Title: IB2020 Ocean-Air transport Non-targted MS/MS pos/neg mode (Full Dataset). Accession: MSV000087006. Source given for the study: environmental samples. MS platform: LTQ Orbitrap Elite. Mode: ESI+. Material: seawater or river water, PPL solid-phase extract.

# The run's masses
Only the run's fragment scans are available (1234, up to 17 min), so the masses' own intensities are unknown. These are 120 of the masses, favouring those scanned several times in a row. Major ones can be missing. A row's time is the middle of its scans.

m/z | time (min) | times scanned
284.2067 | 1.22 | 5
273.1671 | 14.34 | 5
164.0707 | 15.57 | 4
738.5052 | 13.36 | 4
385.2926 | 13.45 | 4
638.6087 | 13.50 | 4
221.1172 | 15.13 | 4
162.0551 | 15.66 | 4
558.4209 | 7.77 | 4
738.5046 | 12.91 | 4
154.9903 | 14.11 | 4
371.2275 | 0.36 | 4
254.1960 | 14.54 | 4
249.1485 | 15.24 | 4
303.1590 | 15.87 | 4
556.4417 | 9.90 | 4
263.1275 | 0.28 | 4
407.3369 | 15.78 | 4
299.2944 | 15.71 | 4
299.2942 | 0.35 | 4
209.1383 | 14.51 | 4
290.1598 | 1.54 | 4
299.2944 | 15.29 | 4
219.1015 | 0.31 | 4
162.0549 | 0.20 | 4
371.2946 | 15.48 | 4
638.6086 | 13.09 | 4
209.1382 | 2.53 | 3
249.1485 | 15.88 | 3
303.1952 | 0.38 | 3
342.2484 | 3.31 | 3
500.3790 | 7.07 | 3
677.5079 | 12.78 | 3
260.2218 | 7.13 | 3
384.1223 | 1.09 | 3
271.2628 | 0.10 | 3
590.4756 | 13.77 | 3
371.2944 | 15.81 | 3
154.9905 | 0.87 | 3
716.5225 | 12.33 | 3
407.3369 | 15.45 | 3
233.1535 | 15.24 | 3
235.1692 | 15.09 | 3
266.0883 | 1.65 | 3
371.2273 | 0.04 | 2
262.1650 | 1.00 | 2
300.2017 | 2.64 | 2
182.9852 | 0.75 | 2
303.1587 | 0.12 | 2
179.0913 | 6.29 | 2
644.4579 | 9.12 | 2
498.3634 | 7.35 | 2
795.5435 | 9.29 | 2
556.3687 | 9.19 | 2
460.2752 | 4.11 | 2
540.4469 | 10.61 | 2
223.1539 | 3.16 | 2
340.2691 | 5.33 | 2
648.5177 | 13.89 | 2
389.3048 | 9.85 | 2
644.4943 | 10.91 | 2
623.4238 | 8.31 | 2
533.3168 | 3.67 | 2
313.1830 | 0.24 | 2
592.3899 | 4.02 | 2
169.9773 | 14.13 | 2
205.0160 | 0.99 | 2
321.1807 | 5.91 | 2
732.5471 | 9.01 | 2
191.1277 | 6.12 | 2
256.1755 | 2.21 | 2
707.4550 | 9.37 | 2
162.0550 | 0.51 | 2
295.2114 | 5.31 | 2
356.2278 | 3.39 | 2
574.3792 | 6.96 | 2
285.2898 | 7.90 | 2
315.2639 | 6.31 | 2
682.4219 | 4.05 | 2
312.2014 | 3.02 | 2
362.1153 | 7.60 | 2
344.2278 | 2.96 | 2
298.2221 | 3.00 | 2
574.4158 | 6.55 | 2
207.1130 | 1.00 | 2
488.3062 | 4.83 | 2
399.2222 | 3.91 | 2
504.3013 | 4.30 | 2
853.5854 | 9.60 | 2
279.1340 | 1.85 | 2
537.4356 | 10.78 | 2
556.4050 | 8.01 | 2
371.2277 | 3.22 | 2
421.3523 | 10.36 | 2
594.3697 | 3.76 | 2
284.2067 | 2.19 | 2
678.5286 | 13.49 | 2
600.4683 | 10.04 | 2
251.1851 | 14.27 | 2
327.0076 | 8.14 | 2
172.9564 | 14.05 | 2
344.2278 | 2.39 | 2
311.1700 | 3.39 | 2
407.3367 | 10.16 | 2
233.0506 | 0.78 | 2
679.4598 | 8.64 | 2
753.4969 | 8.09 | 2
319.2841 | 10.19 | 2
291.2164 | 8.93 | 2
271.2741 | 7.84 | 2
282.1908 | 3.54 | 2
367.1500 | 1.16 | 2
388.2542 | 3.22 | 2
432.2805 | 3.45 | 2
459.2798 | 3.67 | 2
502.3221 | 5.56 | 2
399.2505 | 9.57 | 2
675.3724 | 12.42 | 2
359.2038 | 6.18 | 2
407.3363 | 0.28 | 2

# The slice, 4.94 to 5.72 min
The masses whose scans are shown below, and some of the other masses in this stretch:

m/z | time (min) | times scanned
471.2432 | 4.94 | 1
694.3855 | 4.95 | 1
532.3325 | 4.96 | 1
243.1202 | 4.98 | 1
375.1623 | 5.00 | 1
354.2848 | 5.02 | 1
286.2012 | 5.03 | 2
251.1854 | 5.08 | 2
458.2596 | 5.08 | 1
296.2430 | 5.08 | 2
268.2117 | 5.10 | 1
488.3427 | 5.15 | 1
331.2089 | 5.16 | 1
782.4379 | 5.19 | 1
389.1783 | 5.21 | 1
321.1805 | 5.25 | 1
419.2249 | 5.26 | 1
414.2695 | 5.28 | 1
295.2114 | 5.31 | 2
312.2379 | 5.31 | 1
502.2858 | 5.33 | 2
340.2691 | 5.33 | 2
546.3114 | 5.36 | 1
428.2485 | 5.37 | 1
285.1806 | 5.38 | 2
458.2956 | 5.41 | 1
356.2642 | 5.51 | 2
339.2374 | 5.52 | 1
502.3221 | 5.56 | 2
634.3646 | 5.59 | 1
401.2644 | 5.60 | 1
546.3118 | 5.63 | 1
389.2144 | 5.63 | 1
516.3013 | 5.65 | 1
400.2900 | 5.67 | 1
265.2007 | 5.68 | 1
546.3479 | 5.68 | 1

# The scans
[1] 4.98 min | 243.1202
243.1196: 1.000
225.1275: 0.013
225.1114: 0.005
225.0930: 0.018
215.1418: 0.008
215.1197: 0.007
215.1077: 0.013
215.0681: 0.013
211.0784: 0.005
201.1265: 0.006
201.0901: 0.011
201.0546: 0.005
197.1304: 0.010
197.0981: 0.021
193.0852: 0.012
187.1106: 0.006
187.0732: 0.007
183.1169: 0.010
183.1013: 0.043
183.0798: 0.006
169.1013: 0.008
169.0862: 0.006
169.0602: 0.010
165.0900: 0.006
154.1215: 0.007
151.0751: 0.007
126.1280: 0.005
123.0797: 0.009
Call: By mass alone: 169.0602 C7H9N2O3+, 123.0797 C8H11O+. No confident formula. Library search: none.

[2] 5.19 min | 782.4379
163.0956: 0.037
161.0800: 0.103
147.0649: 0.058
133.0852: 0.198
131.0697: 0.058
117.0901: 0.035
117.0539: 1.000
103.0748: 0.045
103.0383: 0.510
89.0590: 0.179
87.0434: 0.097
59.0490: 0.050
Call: [M+NH4]+ of C33H64O19; best candidate, uncertain: COC(=O)COCCOCCOCCOCCOCCOCCOCCOCCOCCOCCOCCOCCOCCOCCOCC(=O)O. Estimated probability 0.66. Class: Carboxylic acids and derivatives.
Peak assignments: 59.0490 C3H7O+; 87.0434 C4H7O2+; 89.0590 C4H9O2+; 103.0383 C4H7O3+; 103.0748 C5H11O2+; 117.0539 C5H9O3+; 131.0697 C6H11O3+; 147.0649 C6H11O4+; 161.0800 C7H13O4+
Ranked candidates for C33H64O19 [M+NH4]+: COC(=O)COCCOCCOCCOCCOCCOCCOCCOCCOCCOCCOCCOCCOCCOCCOCC(=O)O 0.66; none of these 0.34

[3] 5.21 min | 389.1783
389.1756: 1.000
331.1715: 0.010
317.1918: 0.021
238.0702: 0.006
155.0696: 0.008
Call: Best ion formula, uncertain: C16H30NaO9+. Estimated probability 0.68.
Peak assignments: 155.0696 C8H11O3+; 317.1918 C14H30NaO6+ (C2O3 lost); 331.1715 C14H28NaO7+ (C2H2O2 lost); 389.1756 C16H30NaO9+ (precursor)
Ranked candidates for C16H30O9 [M+Na]+: C=COCCOCCOCCOCCOCCOCCOCC(=O)O 0.33; COC1C(COCC(C)C)OC(OCC(=O)O)C(OCCO)C1OC 0.07; none of these 0.60

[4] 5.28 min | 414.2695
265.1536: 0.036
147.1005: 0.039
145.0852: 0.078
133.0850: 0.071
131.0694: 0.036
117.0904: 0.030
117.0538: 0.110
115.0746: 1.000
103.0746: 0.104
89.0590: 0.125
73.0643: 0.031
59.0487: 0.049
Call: Likely formula C18H36O9 ([M+NH4]+, ion C18H40NO9+). Estimated probability 0.91.
Peak assignments: 59.0487 C3H7O+; 89.0590 C4H9O2+; 103.0746 C5H11O2+; 115.0746 C6H11O2+; 117.0538 C5H9O3+; 145.0852 C7H13O3+
Ranked candidates for C18H36O9 [M+NH4]+: C=COCCOCCOCCOCCOCCOCCOCCOCCO 0.17; CCCC(=O)OCCOCCOCCOCCOCCOCCOCCO 0.08; CC(=O)CCOCCOCCOCCOCCOCCOCCOCCO (in silico) 0.04; none of these 0.71

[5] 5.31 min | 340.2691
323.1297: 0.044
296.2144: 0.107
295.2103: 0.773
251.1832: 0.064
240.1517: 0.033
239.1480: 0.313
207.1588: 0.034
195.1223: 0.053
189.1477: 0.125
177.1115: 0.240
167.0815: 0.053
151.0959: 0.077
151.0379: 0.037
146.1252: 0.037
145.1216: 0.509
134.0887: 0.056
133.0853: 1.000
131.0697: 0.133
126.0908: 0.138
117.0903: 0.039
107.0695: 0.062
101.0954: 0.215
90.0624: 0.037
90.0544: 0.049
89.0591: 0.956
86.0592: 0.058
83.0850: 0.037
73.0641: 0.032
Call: Likely formula C16H34O6 ([M+NH4]+, ion C16H38NO6+). Estimated probability 0.97. Class: Organooxygen compounds.
Peak assignments: 89.0591 C4H9O2+; 101.0954 C6H13O+; 107.0695 C4H11O3+; 131.0697 C6H11O3+; 145.1216 C8H17O2+; 151.0959 C6H15O4+; 177.1115 C8H17O4+; 195.1223 C8H19O5+; 239.1480 C10H23O6+; 251.1832 C12H27O5+ (C4H11NO lost); 295.2103 C14H31O6+ (C2H7N lost)
Ranked candidates for C16H34O6 [M+NH4]+: CCCCOCCOCCOCCOCCOCCOCC 0.08; 2-[2-[2-[2-(2-hexoxyethoxy)ethoxy]ethoxy]ethoxy]ethanol, CCCCCCOCCOCCOCCOCCOCCO 0.08; none of these 0.84

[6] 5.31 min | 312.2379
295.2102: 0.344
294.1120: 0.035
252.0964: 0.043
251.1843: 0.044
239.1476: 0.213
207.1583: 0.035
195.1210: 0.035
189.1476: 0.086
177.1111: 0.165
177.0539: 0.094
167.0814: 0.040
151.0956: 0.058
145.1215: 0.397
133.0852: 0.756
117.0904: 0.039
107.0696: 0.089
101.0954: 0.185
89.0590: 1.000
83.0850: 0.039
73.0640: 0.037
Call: [M+NH4]+ of C14H30O6, probably 2-[2-[2-[2-(2-butoxyethoxy)ethoxy]ethoxy]ethoxy]ethanol, CCCCOCCOCCOCCOCCOCCO. Estimated probability 0.72. Class: Organooxygen compounds.
Peak assignments: 89.0590 C4H9O2+ (*CCOCCO); 101.0954 C6H13O+ (*CCOCCCC); 107.0696 C4H11O3+ (*OCCOCCO); 145.1215 C8H17O2+ (*CCOCCOCCCC); 151.0956 C6H15O4+ (*OCCOCCOCCO); 239.1476 C10H23O6+ (*OCCOCCOCCOCCOCCO); 251.1843 C12H27O5+ (*OCCOCCOCCOCCOCCCC); 295.2102 C14H31O6+ (NH3 lost)
Ranked candidates for C14H30O6 [M+NH4]+: 2-[2-[2-[2-(2-butoxyethoxy)ethoxy]ethoxy]ethoxy]ethanol, CCCCOCCOCCOCCOCCOCCO 0.72; none of these 0.28

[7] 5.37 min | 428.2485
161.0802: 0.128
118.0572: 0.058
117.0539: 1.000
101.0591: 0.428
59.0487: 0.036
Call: Likely formula C18H34O10 ([M+NH4]+, ion C18H38NO10+). Estimated probability 0.94.
Peak assignments: 101.0591 C5H9O2+; 117.0539 C5H9O3+; 161.0802 C7H13O4+
Ranked candidates for C18H34O10 [M+NH4]+: COC(=O)COCCOCCOCCOCCOCCOCCOCC(C)=O (in silico) 0.07; CCOC(=O)CCOCCOCCOCCOCCOCCOCC(=O)OC 0.06; none of these 0.87

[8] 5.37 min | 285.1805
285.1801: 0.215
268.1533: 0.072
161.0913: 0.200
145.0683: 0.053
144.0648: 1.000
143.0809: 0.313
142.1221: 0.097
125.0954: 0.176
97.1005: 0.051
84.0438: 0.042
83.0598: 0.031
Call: Likely formula C14H24N2O4 ([M+H]+, ion C14H25N2O4+). Estimated probability 0.82. Class: Carboxylic acids and derivatives.
Peak assignments: 84.0438 C4H6NO+; 97.1005 C7H13+; 125.0954 C8H13O+; 142.1221 C8H16NO+; 143.0809 C6H11N2O2+; 144.0648 C6H10NO3+; 161.0913 C6H13N2O3+; 268.1533 C14H22NO4+ (NH3 lost); 285.1801 C14H25N2O4+ (precursor)
Ranked candidates: CCCCCC=CC(=O)NC(CCC(N)=O)C(=O)OC as [M+H]+ (in silico) 0.15; CCCCCC(O)CC(=O)NC(CCC(N)=O)C(=O)OC as [M+H-H2O]+ (in silico) 0.05; none of these 0.80

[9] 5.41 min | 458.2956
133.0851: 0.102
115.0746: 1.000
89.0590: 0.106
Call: Likely formula C20H40O10 ([M+NH4]+, ion C20H44NO10+). Estimated probability 0.95.
Peak assignments: 89.0590 C4H9O2+; 115.0746 C6H11O2+
Ranked candidates for C20H40O10 [M+NH4]+: C=COCCOCCOCCOCCOCCOCCOCCOCCOCCO (in silico) 0.08; CCCOC(=O)CCOCCOCCOCCOCCOCCOCCOCCO (in silico) 0.05; none of these 0.87

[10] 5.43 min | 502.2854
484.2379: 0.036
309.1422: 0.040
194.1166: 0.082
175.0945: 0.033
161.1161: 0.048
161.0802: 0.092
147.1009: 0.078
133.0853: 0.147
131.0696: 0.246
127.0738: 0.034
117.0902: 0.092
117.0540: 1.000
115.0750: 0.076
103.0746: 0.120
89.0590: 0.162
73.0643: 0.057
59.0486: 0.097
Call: [M+NH4]+ of C21H40O12; a weak lead is COC(=O)CCOCCOCCOCCOCCOCCOCCOCCOCC(=O)OC or something close to it. Estimated probability 0.51. Class: Carboxylic acids and derivatives.
Peak assignments: 59.0486 C3H7O+; 73.0643 C4H9O+; 89.0590 C4H9O2+; 103.0746 C5H11O2+; 115.0750 C6H11O2+; 117.0540 C5H9O3+; 117.0902 C6H13O2+; 131.0696 C6H11O3+; 147.1009 C7H15O3+; 161.0802 C7H13O4+; 161.1161 C8H17O3+; 194.1166 C11H16NO2+
Ranked candidates for C21H40O12 [M+NH4]+: COC(=O)CCOCCOCCOCCOCCOCCOCCOCCOCC(=O)OC 0.41; CC(=O)OCCOCCOCCOCCOCCOCCOCCOCCOCCC(=O)O 0.09; COC(=O)COCCOCCOCCOCCOCCOCCOCCOCCOC(C)=O 0.06; none of these 0.44

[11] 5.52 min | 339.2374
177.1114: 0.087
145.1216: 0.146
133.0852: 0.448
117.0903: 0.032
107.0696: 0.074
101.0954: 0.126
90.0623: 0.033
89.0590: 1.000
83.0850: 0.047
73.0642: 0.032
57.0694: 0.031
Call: [M+H]+ of C16H34O7; best candidate, uncertain: CCCCOCCOCCOCCOCCOCCOCCO. Estimated probability 0.66. Class: Organooxygen compounds.
Peak assignments: 83.0850 C6H11+; 89.0590 C4H9O2+; 101.0954 C6H13O+; 107.0696 C4H11O3+; 145.1216 C8H17O2+; 177.1114 C8H17O4+
Ranked candidates for C16H34O7 [M+H]+: CCCCOCCOCCOCCOCCOCCOCCO 0.66; CCC(C)C(O)COCCOCCOCCOCCOCCO 0.04; none of these 0.30

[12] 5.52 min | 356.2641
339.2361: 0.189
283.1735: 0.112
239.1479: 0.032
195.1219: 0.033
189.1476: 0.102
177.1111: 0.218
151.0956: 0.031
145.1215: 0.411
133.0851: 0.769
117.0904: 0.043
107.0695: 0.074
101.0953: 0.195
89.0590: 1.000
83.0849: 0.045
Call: Comes out with scan 11, and the two masses fit one molecule, C16H34O7, as [M+H]+ there and [M+NH4]+ here. [M+NH4]+ of C16H34O7, probably CCCCOCCOCCOCCOCCOCCOCCO. Estimated probability 0.70. Class: Organooxygen compounds.
Peak assignments: 83.0849 C6H11+; 89.0590 C4H9O2+ (*CCOCCO); 101.0953 C6H13O+ (*CCOCCCC); 107.0695 C4H11O3+ (*OCCOCCO); 117.0904 C6H13O2+ (*OCCOCCCC); 145.1215 C8H17O2+ (*CCOCCOCCCC); 177.1111 C8H17O4+ (*CCOCCOCCOCCO); 189.1476 C10H21O3+ (*CCOCCOCCOCCCC); 283.1735 C12H27O7+ (*OCCOCCOCCOCCOCCOCCO); 339.2361 C16H35O7+ (NH3 lost)
Ranked candidates for C16H34O7 [M+NH4]+: CCCCOCCOCCOCCOCCOCCOCCO 0.70; CC(C)COCCOCCOCCOCCOCCOCCO 0.03; none of these 0.27

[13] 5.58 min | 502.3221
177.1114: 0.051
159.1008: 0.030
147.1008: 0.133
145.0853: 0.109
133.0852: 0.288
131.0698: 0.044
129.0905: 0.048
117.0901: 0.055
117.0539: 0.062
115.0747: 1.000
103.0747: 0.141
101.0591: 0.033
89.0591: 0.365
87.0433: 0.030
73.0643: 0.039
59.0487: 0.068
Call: Likely formula C22H44O11 ([M+NH4]+, ion C22H48NO11+). Estimated probability 0.92. Class: Organooxygen compounds.
Peak assignments: 59.0487 C3H7O+; 89.0591 C4H9O2+; 103.0747 C5H11O2+; 115.0747 C6H11O2+; 117.0539 C5H9O3+; 117.0901 C6H13O2+; 129.0905 C7H13O2+; 131.0698 C6H11O3+; 145.0853 C7H13O3+; 147.1008 C7H15O3+; 177.1114 C8H17O4+

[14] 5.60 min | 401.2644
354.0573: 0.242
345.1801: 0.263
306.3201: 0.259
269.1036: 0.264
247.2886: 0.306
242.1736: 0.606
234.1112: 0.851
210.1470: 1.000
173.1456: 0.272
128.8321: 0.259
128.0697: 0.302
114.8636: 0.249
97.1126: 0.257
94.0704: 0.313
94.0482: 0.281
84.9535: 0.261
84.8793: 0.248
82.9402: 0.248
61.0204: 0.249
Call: Ion formula C20H37N2O6+; adduct and structure open. This scan alone may not settle the call.

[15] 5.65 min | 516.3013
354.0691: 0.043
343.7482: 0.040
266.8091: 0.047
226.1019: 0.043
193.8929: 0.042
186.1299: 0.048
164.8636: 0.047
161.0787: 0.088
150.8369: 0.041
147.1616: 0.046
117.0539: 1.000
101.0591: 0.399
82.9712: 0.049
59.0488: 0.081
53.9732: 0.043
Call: By mass alone: 117.0539 C5H9O3+, 101.0591 C5H9O2+, 59.0488 C3H7O+. No confident formula. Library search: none.

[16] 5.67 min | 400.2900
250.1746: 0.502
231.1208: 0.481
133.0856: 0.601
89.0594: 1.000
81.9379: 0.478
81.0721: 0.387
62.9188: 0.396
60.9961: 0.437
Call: Ion formula C18H42NO8+; adduct and structure open. This scan alone may not settle the call.

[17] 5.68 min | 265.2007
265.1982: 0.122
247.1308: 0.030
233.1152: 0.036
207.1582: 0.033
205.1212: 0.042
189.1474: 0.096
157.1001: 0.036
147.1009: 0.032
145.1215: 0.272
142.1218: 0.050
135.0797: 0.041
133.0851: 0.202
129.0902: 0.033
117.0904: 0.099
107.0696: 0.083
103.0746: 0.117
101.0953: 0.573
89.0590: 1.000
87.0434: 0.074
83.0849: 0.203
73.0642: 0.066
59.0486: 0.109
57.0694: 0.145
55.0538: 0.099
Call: Likely formula C13H28O5 ([M+H]+, ion C13H29O5+). Estimated probability 0.97. Class: Organooxygen compounds.
Peak assignments: 55.0538 C4H7+; 57.0694 C4H9+; 59.0486 C3H7O+; 73.0642 C4H9O+; 83.0849 C6H11+; 87.0434 C4H7O2+; 89.0590 C4H9O2+; 101.0953 C6H13O+; 103.0746 C5H11O2+; 107.0696 C4H11O3+; 117.0904 C6H13O2+; 135.0797 C9H11O+; 145.1215 C8H17O2+; 189.1474 C10H21O3+ (C3H8O2 lost); 265.1982 C13H29O5+ (precursor)
Ranked candidates for C13H28O5 [M+H]+: 1-[2-[2-(2-butoxyethoxy)ethoxy]ethoxy]propan-2-ol, CCCCOCCOCCOCCOCC(C)O 0.23; 3-[2-[2-(2-butoxyethoxy)ethoxy]ethoxy]propan-1-ol, CCCCOCCOCCOCCOCCCO (in silico) 0.05; none of these 0.72

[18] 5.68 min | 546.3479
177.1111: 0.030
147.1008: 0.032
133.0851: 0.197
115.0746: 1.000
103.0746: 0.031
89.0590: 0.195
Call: Likely formula C24H48O12 ([M+NH4]+, ion C24H52NO12+). Estimated probability 0.98.
Peak assignments: 89.0590 C4H9O2+; 115.0746 C6H11O2+
Ranked candidates for C24H48O12 [M+NH4]+: CC(C)C(=O)OCCOCCOCCOCCOCCOCCOCCOCCOCCOCCO 0.34; CCCC(=O)OCCOCCOCCOCCOCCOCCOCCOCCOCCOCCO (in silico) 0.09; C=COCCOCCOCCOCCOCCOCCOCCOCCOCCOCCOCCO 0.05; none of these 0.52

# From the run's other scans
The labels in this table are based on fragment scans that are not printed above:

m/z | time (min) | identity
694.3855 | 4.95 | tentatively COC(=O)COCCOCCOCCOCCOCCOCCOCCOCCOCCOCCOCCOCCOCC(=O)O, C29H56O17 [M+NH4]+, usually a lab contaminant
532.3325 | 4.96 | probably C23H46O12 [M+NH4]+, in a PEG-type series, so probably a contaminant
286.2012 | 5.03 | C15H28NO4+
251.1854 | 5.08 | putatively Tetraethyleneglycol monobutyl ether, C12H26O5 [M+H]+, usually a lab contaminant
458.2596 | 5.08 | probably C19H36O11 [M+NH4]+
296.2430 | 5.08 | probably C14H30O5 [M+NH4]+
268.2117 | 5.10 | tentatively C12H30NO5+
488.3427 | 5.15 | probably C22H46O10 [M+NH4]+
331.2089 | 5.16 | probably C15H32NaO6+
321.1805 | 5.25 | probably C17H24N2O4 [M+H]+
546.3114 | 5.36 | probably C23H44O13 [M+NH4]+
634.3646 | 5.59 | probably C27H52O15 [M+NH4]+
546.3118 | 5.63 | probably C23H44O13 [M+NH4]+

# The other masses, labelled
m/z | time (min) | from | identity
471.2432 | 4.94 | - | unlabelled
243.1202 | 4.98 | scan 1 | unlabelled
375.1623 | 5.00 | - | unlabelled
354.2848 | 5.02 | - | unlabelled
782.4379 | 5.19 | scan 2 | tentatively COC(=O)COCCOCCOCCOCCOCCOCCOCCOCCOCCOCCOCCOCCOCCOCCOCC(=O)O, C33H64O19 [M+NH4]+, usually a lab contaminant
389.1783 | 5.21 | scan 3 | tentatively C16H30NaO9+
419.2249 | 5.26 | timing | probably [M+Na]+ of the molecule that gives 414.2695 (C18H36O9), in a PEG-type series, so probably a contaminant
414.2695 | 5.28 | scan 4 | probably C18H36O9 [M+NH4]+, in a PEG-type series, so probably a contaminant
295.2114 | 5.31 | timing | probably [M+H]+ of the molecule that gives 312.2379 (C14H30O6), usually a lab contaminant
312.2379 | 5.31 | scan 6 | likely 2-[2-[2-[2-(2-butoxyethoxy)ethoxy]ethoxy]ethoxy]ethanol, C14H30O6 [M+NH4]+, usually a lab contaminant
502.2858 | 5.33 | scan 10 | tentatively COC(=O)CCOCCOCCOCCOCCOCCOCCOCCOCC(=O)OC or an isomer, C21H40O12 [M+NH4]+, usually a lab contaminant
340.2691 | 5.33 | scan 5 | probably C16H34O6 [M+NH4]+
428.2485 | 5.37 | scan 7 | probably C18H34O10 [M+NH4]+
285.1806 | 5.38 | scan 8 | probably C14H24N2O4 [M+H]+
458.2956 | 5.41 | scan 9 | probably C20H40O10 [M+NH4]+, in a PEG-type series, so probably a contaminant
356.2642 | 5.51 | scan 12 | likely CCCCOCCOCCOCCOCCOCCOCCO, C16H34O7 [M+NH4]+, usually a lab contaminant
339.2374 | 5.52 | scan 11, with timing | probably [M+H]+ of the molecule that gives 356.2642 (likely CCCCOCCOCCOCCOCCOCCOCCO), usually a lab contaminant
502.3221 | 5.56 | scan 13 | probably C22H44O11 [M+NH4]+, in a PEG-type series, so probably a contaminant
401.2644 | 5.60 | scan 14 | probably C20H37N2O6+
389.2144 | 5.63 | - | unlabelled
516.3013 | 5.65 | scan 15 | unlabelled
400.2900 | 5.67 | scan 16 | probably C18H42NO8+
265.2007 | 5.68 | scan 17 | probably C13H28O5 [M+H]+
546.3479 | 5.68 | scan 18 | probably C24H48O12 [M+NH4]+, in a PEG-type series, so probably a contaminant

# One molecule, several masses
- At 5.28 min, 2 masses probably come from one molecule, C18H36O9, in a PEG-type series, so probably a contaminant: 414.2695 [M+NH4]+ and 419.2249 [M+Na]+.
- At 5.31 min, 2 masses probably come from one molecule, likely 2-[2-[2-[2-(2-butoxyethoxy)ethoxy]ethoxy]ethoxy]ethanol (C14H30O6), usually a lab contaminant: 312.2379 [M+NH4]+ and 295.2114 [M+H]+.
- At 5.51 min, 2 masses probably come from one molecule, likely CCCCOCCOCCOCCOCCOCCOCCO (C16H34O7), usually a lab contaminant: 356.2642 [M+NH4]+ and 339.2374 [M+H]+.